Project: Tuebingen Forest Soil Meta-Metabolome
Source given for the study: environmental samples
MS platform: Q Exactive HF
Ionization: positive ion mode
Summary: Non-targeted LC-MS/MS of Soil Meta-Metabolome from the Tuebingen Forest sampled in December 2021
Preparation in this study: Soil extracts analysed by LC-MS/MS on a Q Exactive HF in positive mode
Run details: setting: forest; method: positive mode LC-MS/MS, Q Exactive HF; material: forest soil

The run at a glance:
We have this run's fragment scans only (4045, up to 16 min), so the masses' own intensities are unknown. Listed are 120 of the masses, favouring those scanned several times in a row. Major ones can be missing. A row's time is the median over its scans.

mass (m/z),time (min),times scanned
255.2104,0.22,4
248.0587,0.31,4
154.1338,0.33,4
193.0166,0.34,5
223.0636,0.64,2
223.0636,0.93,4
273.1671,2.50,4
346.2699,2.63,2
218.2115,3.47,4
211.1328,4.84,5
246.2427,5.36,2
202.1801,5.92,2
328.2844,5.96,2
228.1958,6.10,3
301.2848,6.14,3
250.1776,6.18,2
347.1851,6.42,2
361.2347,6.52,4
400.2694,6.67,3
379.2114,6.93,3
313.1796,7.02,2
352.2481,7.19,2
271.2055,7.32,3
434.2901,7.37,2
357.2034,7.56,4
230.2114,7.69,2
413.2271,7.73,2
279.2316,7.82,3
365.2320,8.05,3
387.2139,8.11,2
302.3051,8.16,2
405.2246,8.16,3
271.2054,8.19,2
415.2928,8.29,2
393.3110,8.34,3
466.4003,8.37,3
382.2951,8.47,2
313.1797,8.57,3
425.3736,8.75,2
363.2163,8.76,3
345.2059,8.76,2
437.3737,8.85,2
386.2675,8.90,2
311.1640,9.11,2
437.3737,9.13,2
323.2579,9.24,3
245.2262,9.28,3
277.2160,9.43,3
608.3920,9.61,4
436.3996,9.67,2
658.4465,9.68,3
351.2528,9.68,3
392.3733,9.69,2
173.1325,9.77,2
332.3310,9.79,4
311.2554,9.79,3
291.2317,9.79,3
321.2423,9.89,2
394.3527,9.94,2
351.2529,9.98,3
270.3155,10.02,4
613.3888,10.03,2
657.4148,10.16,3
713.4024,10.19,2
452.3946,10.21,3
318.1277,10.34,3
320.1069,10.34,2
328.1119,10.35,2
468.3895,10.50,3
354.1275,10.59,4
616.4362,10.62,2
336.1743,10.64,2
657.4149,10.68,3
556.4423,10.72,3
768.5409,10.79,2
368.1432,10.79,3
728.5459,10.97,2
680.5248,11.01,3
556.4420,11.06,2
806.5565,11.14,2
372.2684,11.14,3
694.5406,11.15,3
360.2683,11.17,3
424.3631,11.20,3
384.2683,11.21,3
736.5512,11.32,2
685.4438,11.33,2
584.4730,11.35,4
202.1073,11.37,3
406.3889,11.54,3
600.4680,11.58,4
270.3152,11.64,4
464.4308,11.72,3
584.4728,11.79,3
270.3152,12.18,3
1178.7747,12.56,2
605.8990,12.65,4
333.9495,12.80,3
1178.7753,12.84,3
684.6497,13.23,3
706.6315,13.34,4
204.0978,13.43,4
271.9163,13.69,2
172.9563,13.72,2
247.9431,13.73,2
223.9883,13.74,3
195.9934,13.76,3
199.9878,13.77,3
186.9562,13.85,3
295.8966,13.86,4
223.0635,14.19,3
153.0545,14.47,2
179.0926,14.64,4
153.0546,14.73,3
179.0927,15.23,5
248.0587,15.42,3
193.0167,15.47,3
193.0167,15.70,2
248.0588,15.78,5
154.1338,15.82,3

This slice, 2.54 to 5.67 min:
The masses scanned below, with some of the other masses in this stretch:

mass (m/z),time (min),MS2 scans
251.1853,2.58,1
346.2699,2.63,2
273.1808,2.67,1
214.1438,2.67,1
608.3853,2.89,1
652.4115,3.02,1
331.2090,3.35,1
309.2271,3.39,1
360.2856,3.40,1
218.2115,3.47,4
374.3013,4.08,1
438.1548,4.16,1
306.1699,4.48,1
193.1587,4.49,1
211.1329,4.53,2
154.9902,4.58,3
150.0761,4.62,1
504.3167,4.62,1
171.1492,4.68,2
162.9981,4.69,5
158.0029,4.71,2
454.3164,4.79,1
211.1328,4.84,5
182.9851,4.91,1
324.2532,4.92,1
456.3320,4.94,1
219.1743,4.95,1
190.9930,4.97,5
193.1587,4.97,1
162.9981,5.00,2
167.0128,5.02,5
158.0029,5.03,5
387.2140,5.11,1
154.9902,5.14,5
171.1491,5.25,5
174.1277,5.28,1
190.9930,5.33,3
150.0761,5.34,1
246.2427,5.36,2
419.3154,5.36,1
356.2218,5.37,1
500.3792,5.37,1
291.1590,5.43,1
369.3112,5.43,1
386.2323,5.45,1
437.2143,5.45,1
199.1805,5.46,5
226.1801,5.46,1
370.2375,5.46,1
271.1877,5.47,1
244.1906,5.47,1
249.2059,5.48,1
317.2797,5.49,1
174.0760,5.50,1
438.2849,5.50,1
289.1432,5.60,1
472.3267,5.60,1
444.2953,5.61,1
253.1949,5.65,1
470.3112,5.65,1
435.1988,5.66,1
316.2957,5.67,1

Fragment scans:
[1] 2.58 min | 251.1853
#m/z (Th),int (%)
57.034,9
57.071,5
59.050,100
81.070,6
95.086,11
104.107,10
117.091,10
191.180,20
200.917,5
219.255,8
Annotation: Ion C12H27O5+, likely [M+H]+ of C12H26O5; structure open. Likely class: Organooxygen compounds.
Assigned peaks:
- 117.091 C6H13O2+
- 95.086 C7H11+
- 81.070 C6H9+
- 59.050 C3H7O+
- 57.071 C4H9+
- 57.034 C3H5O+
Ranked candidates for C12H26O5 [M+H]+:
- Tetrapropylene glycol, CC(O)COC(C)COC(C)COC(C)CO: 44%
- 3-[3-[3-(3-hydroxypropoxy)propoxy]propoxy]propan-1-ol, OCCCOCCCOCCCOCCCO: 9%
- CC(O)COC(C)COCC(C)OCC(C)O: 5%
- other: 42%

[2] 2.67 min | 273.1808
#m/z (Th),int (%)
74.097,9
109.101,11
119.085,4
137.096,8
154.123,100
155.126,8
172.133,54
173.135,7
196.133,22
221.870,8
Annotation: The ion is C13H25N2O4+.
Assigned peaks:
- 196.133 C11H18NO2+ (loss of C2H7NO2)
- 172.133 C9H18NO2+
- 154.123 C9H16NO+
- 137.096 C9H13O+
- 119.085 C9H11+
- 109.101 C8H13+
- 74.097 C4H12N+

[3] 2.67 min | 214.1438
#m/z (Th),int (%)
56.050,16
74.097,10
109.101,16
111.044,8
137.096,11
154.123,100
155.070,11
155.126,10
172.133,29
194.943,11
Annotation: The ion is C11H20NO3+.
Assigned peaks:
- 172.133 C9H18NO2+ (loss of C2H2O)
- 155.070 C8H11O3+ (loss of C3H9N)
- 154.123 C9H16NO+ (loss of C2H4O2)
- 137.096 C9H13O+ (loss of C2H7NO2)
- 111.044 C6H7O2+
- 109.101 C8H13+
- 74.097 C4H12N+
- 56.050 C3H6N+

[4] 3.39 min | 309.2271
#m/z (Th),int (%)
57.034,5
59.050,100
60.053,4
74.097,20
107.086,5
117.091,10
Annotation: Ion C15H33O6+, likely [M+H]+ of C15H32O6; structure open. Likely class: Organooxygen compounds.
Assigned peaks:
- 117.091 C6H13O2+
- 107.086 C8H11+
- 59.050 C3H7O+
- 57.034 C3H5O+
Ranked candidates for C15H32O6 [M+H]+:
- PPG (5), CC(O)COC(C)COC(C)COC(C)COC(C)CO: 28%
- CC(O)COCC(C)OC(C)COCC(C)OC(C)CO: 8%
- CC(O)COC(C)COCC(C)OCC(C)OCC(C)O: 4%
- OCCCOCCCOCCCOCCCOCCCO: 3%
- other: 57%

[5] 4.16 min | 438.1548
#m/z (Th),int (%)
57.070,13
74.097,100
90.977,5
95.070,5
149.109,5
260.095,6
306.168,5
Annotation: By mass alone: 74.097 C4H12N+, 57.070 C4H9+.

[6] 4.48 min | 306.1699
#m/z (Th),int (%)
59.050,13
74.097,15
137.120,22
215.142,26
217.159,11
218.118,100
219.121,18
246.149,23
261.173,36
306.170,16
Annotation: Ion formula probably C17H24NO4+.
Assigned peaks:
- 306.170 C17H24NO4+ (precursor)
- 261.173 C16H23NO2+•
- 246.149 C15H20NO2+ (loss of C2H4O2)
- 218.118 C13H16NO2+ (loss of C4H8O2)
- 217.159 C15H21O+ (loss of C2H3NO3)
- 74.097 C4H12N+
- 59.050 C3H7O+

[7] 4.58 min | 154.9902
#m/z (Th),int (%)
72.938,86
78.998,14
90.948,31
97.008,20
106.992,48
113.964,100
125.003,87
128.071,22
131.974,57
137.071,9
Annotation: Probably not a sample metabolite as such: iron adduct ion, FeC4H7N2O+.

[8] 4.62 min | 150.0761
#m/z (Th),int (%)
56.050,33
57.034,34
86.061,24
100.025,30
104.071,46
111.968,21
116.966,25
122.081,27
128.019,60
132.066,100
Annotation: Ion C5H12NO4+, likely [M+H]+ of C5H11NO4; structure open. Some main peaks are unassigned, so the spectrum may be mixed.

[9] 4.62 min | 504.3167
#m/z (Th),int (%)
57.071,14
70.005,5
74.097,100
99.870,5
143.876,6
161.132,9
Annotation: By mass alone: 161.132 C12H17+, 74.097 C4H12N+. Candidate ion formulas, none certain: C25H46NO9+, score 0.45.

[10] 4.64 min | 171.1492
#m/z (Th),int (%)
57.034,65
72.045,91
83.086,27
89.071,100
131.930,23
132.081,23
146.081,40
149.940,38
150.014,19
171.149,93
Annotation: Ion C9H19N2O+, likely [M+H]+ of C9H18N2O; structure open.
Assigned peaks:
- 171.149 C9H19N2O+ (precursor)
- 89.071 C3H9N2O+ (loss of C6H10)
- 83.086 C6H11+ (loss of C3H8N2O)
- 72.045 C3H6NO+ (loss of C6H13N)
- 57.034 C3H5O+

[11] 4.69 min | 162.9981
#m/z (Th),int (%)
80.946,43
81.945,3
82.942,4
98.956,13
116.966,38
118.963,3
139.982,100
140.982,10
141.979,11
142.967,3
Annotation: Reads as inorganic or metal-containing ion.

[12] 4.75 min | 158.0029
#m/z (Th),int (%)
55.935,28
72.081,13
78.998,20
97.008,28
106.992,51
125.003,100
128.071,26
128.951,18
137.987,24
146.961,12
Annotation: Unknown.

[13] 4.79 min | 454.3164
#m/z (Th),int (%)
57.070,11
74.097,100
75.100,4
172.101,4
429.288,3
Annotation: By mass alone: 74.097 C4H12N+. Candidate ion formulas, none certain: C25H44NO6+, score 0.44.

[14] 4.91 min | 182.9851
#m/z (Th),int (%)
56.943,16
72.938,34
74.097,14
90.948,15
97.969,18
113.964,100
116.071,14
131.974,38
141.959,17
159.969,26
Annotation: Reads as inorganic or metal-containing ion.

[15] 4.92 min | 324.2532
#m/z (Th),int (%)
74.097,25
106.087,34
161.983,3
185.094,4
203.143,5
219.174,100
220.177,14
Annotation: [M+H]+ of C19H33NO3; best candidate, uncertain: 4-[[bis(2-hydroxyethyl)amino]methyl]-2,6-ditert-butylphenol, CC(C)(C)c1cc(CN(CCO)CCO)cc(C(C)(C)C)c1O. Likely class: Benzene and substituted derivatives.
Assigned peaks:
- 219.174 C15H23O+
- 106.087 C4H12NO2+
- 74.097 C4H12N+
Ranked candidates for C19H33NO3 [M+H]+:
- 4-[[bis(2-hydroxyethyl)amino]methyl]-2,6-ditert-butylphenol, CC(C)(C)c1cc(CN(CCO)CCO)cc(C(C)(C)C)c1O: 59%
- 2-[[bis(2-hydroxyethyl)amino]methyl]-4,6-ditert-butylphenol, CC(C)(C)c1cc(CN(CCO)CCO)c(O)c(C(C)(C)C)c1: 4%
- CC(C)(C)CC(C)(C)c1ccc(O)c(CN(CCO)CCO)c1: 4%
- other: 33%

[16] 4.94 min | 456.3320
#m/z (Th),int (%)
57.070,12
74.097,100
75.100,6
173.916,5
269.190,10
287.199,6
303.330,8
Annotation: By mass alone: 74.097 C4H12N+. Candidate ion formulas, none certain: C25H46NO6+, score 0.26.

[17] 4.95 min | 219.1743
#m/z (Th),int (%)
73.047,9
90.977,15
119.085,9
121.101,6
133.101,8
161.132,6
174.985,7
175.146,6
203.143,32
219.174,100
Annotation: The ion is C15H23O+.
Assigned peaks:
- 219.174 C15H23O+ (precursor)
- 203.143 C14H19O+ (loss of CH4)
- 161.132 C12H17+ (loss of C3H6O)
- 119.085 C9H11+

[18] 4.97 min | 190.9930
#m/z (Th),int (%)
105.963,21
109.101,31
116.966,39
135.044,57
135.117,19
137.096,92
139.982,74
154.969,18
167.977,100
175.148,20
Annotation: Reads as inorganic or metal-containing ion.

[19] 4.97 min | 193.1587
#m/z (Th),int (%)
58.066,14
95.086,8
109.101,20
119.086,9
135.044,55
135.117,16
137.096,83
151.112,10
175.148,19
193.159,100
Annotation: Ion C13H21O+, likely [M+H]+ of C13H20O; structure open.
Assigned peaks:
- 193.159 C13H21O+ (precursor)
- 175.148 C13H19+ (loss of H2O)
- 151.112 C10H15O+ (loss of C3H6)
- 137.096 C9H13O+ (loss of C4H8)
- 135.117 C10H15+ (loss of C3H6O)
- 119.086 C9H11+ (loss of C4H10O)
- 109.101 C8H13+ (loss of C5H8O)
- 95.086 C7H11+ (loss of C6H10O)

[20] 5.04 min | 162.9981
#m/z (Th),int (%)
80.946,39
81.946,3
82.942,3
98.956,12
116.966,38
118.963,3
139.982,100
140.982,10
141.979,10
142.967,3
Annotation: Reads as inorganic or metal-containing ion.

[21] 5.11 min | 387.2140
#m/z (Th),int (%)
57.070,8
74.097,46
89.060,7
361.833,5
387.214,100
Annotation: The ion is C21H32NaO5+. Another ion of the same compound would help confirm this.

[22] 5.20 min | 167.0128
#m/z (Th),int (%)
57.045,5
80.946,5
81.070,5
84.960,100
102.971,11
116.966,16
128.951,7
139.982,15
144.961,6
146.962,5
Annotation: Reads as inorganic or metal-containing ion. This scan alone may not settle the call.

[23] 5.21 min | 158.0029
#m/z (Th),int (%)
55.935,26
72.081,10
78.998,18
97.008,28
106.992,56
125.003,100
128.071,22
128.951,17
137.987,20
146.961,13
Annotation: Unknown.

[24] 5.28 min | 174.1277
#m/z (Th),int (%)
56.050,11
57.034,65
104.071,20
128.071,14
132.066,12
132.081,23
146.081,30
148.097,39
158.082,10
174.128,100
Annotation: Ion formula probably C12H16N+. Some main peaks are unassigned, so the spectrum may be mixed.

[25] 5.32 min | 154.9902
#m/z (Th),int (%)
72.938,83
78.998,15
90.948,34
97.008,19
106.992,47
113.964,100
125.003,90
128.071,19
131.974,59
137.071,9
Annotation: Probably not a sample metabolite as such: iron adduct ion, FeC4H7N2O+.

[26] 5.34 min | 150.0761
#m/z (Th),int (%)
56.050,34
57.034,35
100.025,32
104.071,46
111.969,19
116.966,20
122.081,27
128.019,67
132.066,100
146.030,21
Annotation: Ion C5H12NO4+, likely [M+H]+ of C5H11NO4; structure open.

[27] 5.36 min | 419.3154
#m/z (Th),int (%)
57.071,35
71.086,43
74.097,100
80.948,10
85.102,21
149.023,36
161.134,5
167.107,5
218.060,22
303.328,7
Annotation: Ion C26H43O4+, likely [M+H]+ of C26H42O4; structure open. Likely class: Benzene and substituted derivatives.
Assigned peaks:
- 167.107 C10H15O2+
- 149.023 C8H5O3+
- 85.102 C6H13+
- 71.086 C5H11+
- 57.071 C4H9+

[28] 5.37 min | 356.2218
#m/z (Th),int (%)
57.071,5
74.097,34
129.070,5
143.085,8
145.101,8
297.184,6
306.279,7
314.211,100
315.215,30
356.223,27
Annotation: Ion formula probably C22H30NO3+.
Assigned peaks:
- 356.223 C22H30NO3+ (precursor)
- 314.211 C20H28NO2+ (loss of C2H2O)
- 145.101 C11H13+
- 143.085 C11H11+
- 129.070 C10H9+
- 74.097 C4H12N+
- 57.071 C4H9+

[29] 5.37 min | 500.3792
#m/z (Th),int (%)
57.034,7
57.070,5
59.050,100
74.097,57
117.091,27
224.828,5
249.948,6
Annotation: The ion is C24H54NO9+.
Assigned peaks:
- 117.091 C6H13O2+
- 59.050 C3H7O+
- 57.070 C4H9+
- 57.034 C3H5O+

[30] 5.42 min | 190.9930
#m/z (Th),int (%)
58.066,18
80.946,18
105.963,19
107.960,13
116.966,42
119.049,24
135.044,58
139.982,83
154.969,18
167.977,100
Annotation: Reads as inorganic or metal-containing ion.

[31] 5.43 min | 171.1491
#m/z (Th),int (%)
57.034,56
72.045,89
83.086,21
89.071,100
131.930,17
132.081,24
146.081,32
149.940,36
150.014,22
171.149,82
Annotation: Ion C9H19N2O+, likely [M+H]+ of C9H18N2O; structure open.
Assigned peaks:
- 171.149 C9H19N2O+ (precursor)
- 89.071 C3H9N2O+ (loss of C6H10)
- 83.086 C6H11+ (loss of C3H8N2O)
- 72.045 C3H6NO+ (loss of C6H13N)
- 57.034 C3H5O+

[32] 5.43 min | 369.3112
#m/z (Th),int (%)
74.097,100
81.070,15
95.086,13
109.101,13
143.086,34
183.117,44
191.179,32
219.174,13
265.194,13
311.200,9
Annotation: Ion formula probably C21H41N2O3+. Another ion of the same compound would help confirm this.
Assigned peaks:
- 191.179 C14H23+
- 183.117 C14H15+
- 143.086 C11H11+
- 109.101 C8H13+
- 95.086 C7H11+
- 81.070 C6H9+
- 74.097 C4H12N+

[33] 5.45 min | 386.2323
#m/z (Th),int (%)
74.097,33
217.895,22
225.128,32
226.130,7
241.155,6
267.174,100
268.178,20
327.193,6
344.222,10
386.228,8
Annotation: Ion formula probably C23H32NO4+.
Assigned peaks:
- 344.222 C21H30NO3+ (loss of C2H2O)
- 267.174 C19H23O+
- 225.128 C16H17O+
- 74.097 C4H12N+

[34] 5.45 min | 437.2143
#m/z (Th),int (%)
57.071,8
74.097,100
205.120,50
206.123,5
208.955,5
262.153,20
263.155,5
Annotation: By mass alone: 74.097 C4H12N+.

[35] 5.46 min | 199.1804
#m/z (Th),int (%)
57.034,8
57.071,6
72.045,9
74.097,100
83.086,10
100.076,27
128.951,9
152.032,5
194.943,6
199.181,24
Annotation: Ion C11H23N2O+, likely [M+H]+ of C11H22N2O; structure open.
Assigned peaks:
- 199.181 C11H23N2O+ (precursor)
- 100.076 C5H10NO+ (loss of C6H13N)
- 83.086 C6H11+
- 74.097 C4H12N+
- 72.045 C3H6NO+
- 57.071 C4H9+
- 57.034 C3H5O+
Ranked candidates for C11H22N2O [M+H]+:
- 3-cyclohexyl-1,1-diethylurea, CCN(CC)C(=O)NC1CCCCC1: 45%
- other: 55%

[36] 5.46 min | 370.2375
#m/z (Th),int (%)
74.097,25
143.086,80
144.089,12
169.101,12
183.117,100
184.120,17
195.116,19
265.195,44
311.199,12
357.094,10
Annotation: Ion C23H32NO3+, likely [M+H]+ of C23H31NO3; structure open.
Assigned peaks:
- 265.195 C20H25+
- 195.116 C15H15+
- 183.117 C14H15+
- 169.101 C13H13+
- 143.086 C11H11+
- 74.097 C4H12N+

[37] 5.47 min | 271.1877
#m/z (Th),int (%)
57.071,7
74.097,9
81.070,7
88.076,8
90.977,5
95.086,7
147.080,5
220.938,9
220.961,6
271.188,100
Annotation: The ion is C13H28NaO4+. Another ion of the same compound would help confirm this.

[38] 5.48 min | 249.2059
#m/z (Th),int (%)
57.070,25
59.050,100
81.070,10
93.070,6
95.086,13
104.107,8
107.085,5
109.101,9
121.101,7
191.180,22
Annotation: Ion C13H29O4+, likely [M+H]+ of C13H28O4; structure open. Likely class: Organooxygen compounds.
Assigned peaks:
- 109.101 C8H13+
- 107.085 C8H11+
- 95.086 C7H11+
- 93.070 C7H9+
- 81.070 C6H9+
- 59.050 C3H7O+
- 57.070 C4H9+

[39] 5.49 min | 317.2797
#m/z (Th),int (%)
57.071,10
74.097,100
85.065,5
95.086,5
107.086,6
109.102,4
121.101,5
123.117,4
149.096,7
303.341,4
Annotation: Ion formula probably C17H37N2O3+.
Assigned peaks:
- 149.096 C10H13O+
- 123.117 C9H15+
- 109.102 C8H13+
- 107.086 C8H11+
- 95.086 C7H11+
- 85.065 C5H9O+
- 74.097 C4H12N+
- 57.071 C4H9+

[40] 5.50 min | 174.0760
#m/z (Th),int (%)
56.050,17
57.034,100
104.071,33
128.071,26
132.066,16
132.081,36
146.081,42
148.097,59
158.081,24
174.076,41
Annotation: The ion is C7H12NO4+.
Assigned peaks:
- 174.076 C7H12NO4+ (precursor)
- 146.081 C6H12NO3+ (loss of CO)
- 132.066 C5H10NO3+ (loss of C2H2O)
- 128.071 C6H10NO2+ (loss of CH2O2)
- 104.071 C4H10NO2+ (loss of C3H2O2)
- 57.034 C3H5O+
- 56.050 C3H6N+

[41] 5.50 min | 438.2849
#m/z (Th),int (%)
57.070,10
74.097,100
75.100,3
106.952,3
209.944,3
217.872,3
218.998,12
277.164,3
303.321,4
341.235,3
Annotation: By mass alone: 74.097 C4H12N+. Candidate ion formulas, none certain: C24H40NO6+, score 0.23.

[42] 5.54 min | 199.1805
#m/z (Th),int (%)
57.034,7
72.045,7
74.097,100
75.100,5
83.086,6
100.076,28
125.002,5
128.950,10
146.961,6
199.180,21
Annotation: Ion C11H23N2O+, likely [M+H]+ of C11H22N2O; structure open. Likely class: Organic carbonic acids and derivatives.
Assigned peaks:
- 199.180 C11H23N2O+ (precursor)
- 100.076 C5H10NO+ (loss of C6H13N)
- 83.086 C6H11+
- 74.097 C4H12N+
- 72.045 C3H6NO+
- 57.034 C3H5O+
Ranked candidates for C11H22N2O [M+H]+:
- 3-cyclohexyl-1,1-diethylurea, CCN(CC)C(=O)NC1CCCCC1: 45%
- other: 55%

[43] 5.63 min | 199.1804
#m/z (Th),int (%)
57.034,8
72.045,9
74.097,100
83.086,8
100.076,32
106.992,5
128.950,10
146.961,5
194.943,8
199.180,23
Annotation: Ion C11H23N2O+, likely [M+H]+ of C11H22N2O; structure open.
Assigned peaks:
- 199.180 C11H23N2O+ (precursor)
- 100.076 C5H10NO+ (loss of C6H13N)
- 83.086 C6H11+
- 74.097 C4H12N+
- 72.045 C3H6NO+
- 57.034 C3H5O+
Ranked candidates for C11H22N2O [M+H]+:
- 3-cyclohexyl-1,1-diethylurea, CCN(CC)C(=O)NC1CCCCC1: 45%
- other: 55%

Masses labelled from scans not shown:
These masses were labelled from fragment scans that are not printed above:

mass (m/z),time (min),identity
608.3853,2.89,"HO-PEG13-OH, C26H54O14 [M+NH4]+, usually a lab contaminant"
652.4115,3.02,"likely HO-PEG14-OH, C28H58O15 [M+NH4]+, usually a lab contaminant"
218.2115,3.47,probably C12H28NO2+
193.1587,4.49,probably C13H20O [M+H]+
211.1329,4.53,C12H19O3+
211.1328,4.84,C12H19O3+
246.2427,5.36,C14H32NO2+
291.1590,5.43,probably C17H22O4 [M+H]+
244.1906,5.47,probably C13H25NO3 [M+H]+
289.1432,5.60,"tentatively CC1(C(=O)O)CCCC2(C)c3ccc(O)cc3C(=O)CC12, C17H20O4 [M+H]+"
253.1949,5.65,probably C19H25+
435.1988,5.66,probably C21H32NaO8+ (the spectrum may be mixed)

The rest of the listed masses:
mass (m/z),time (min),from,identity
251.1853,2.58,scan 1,probably C12H26O5 [M+H]+
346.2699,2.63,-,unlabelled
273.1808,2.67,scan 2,C13H25N2O4+
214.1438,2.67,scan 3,C11H20NO3+
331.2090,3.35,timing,probably [M+Na]+ of the molecule that gives 309.2271 (C15H32O6)
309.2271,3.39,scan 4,probably C15H32O6 [M+H]+
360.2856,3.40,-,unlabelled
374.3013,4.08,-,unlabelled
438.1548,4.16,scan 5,unlabelled
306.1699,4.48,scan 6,tentatively C17H24NO4+
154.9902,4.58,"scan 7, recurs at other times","probably an iron adduct ion (perhaps background, or a peak's tail)"
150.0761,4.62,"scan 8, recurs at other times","probably C5H11NO4 [M+H]+ (the spectrum may be mixed) (perhaps background, or a peak's tail)"
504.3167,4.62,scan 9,unlabelled
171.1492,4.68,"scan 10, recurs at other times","probably C9H18N2O [M+H]+ (perhaps background, or a peak's tail)"
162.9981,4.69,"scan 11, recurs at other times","probably an inorganic or metal-containing ion (perhaps background, or a peak's tail)"
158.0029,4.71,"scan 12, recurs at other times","unlabelled (perhaps background, or a peak's tail)"
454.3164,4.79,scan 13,unlabelled
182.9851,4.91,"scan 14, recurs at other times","probably an inorganic or metal-containing ion (perhaps background, or a peak's tail)"
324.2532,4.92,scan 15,"tentatively 4-[[bis(2-hydroxyethyl)amino]methyl]-2,6-ditert-butylphenol, C19H33NO3 [M+H]+, usually a lab contaminant"
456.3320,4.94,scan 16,unlabelled
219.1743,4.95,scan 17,C15H23O+
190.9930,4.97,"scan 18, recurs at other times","probably an inorganic or metal-containing ion (perhaps background, or a peak's tail)"
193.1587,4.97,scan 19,probably C13H20O [M+H]+
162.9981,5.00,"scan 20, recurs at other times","probably an inorganic or metal-containing ion (perhaps background, or a peak's tail)"
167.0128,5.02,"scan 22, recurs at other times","probably an inorganic or metal-containing ion (perhaps background, or a peak's tail)"
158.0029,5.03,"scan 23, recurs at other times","unlabelled (perhaps background, or a peak's tail)"
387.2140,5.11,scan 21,probably C21H32NaO5+
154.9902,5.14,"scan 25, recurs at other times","probably an iron adduct ion (perhaps background, or a peak's tail)"
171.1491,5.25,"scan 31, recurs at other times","probably C9H18N2O [M+H]+ (perhaps background, or a peak's tail)"
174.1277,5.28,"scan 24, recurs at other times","tentatively C12H16N+ (the spectrum may be mixed) (perhaps background, or a peak's tail)"
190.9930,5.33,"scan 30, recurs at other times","probably an inorganic or metal-containing ion (perhaps background, or a peak's tail)"
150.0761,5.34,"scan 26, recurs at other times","probably C5H11NO4 [M+H]+ (perhaps background, or a peak's tail)"
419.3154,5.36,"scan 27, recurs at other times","probably C26H42O4 [M+H]+ (perhaps background, or a peak's tail)"
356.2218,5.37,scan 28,tentatively C22H30NO3+
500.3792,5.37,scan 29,C24H54NO9+
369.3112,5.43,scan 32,tentatively C21H41N2O3+
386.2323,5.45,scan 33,tentatively C23H32NO4+
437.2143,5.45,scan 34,unlabelled
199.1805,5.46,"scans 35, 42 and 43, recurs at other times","probably C11H22N2O [M+H]+ (perhaps background, or a peak's tail)"
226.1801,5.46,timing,probably [M+H-H2O]+ of the molecule that gives 244.1906 (C13H25NO3)
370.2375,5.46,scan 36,probably C23H31NO3 [M+H]+
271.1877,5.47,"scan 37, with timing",probably [M+Na]+ of the molecule that gives 249.2059 (C13H28O4)
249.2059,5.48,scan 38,probably C13H28O4 [M+H]+
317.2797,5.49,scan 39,tentatively C17H37N2O3+
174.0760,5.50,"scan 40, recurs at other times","C7H12NO4+ (perhaps background, or a peak's tail)"
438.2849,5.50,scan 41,unlabelled
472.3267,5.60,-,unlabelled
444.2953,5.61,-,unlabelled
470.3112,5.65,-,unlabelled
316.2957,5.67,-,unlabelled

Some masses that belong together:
- At 3.39 min, 2 masses probably come from one molecule, C15H32O6: 309.2271 [M+H]+ and 331.2090 [M+Na]+.
- At 5.47 min, 2 masses probably come from one molecule, C13H25NO3: 244.1906 [M+H]+ and 226.1801 [M+H-H2O]+.
- At 5.48 min, 2 masses probably come from one molecule, C13H28O4: 249.2059 [M+H]+ and 271.1877 [M+Na]+.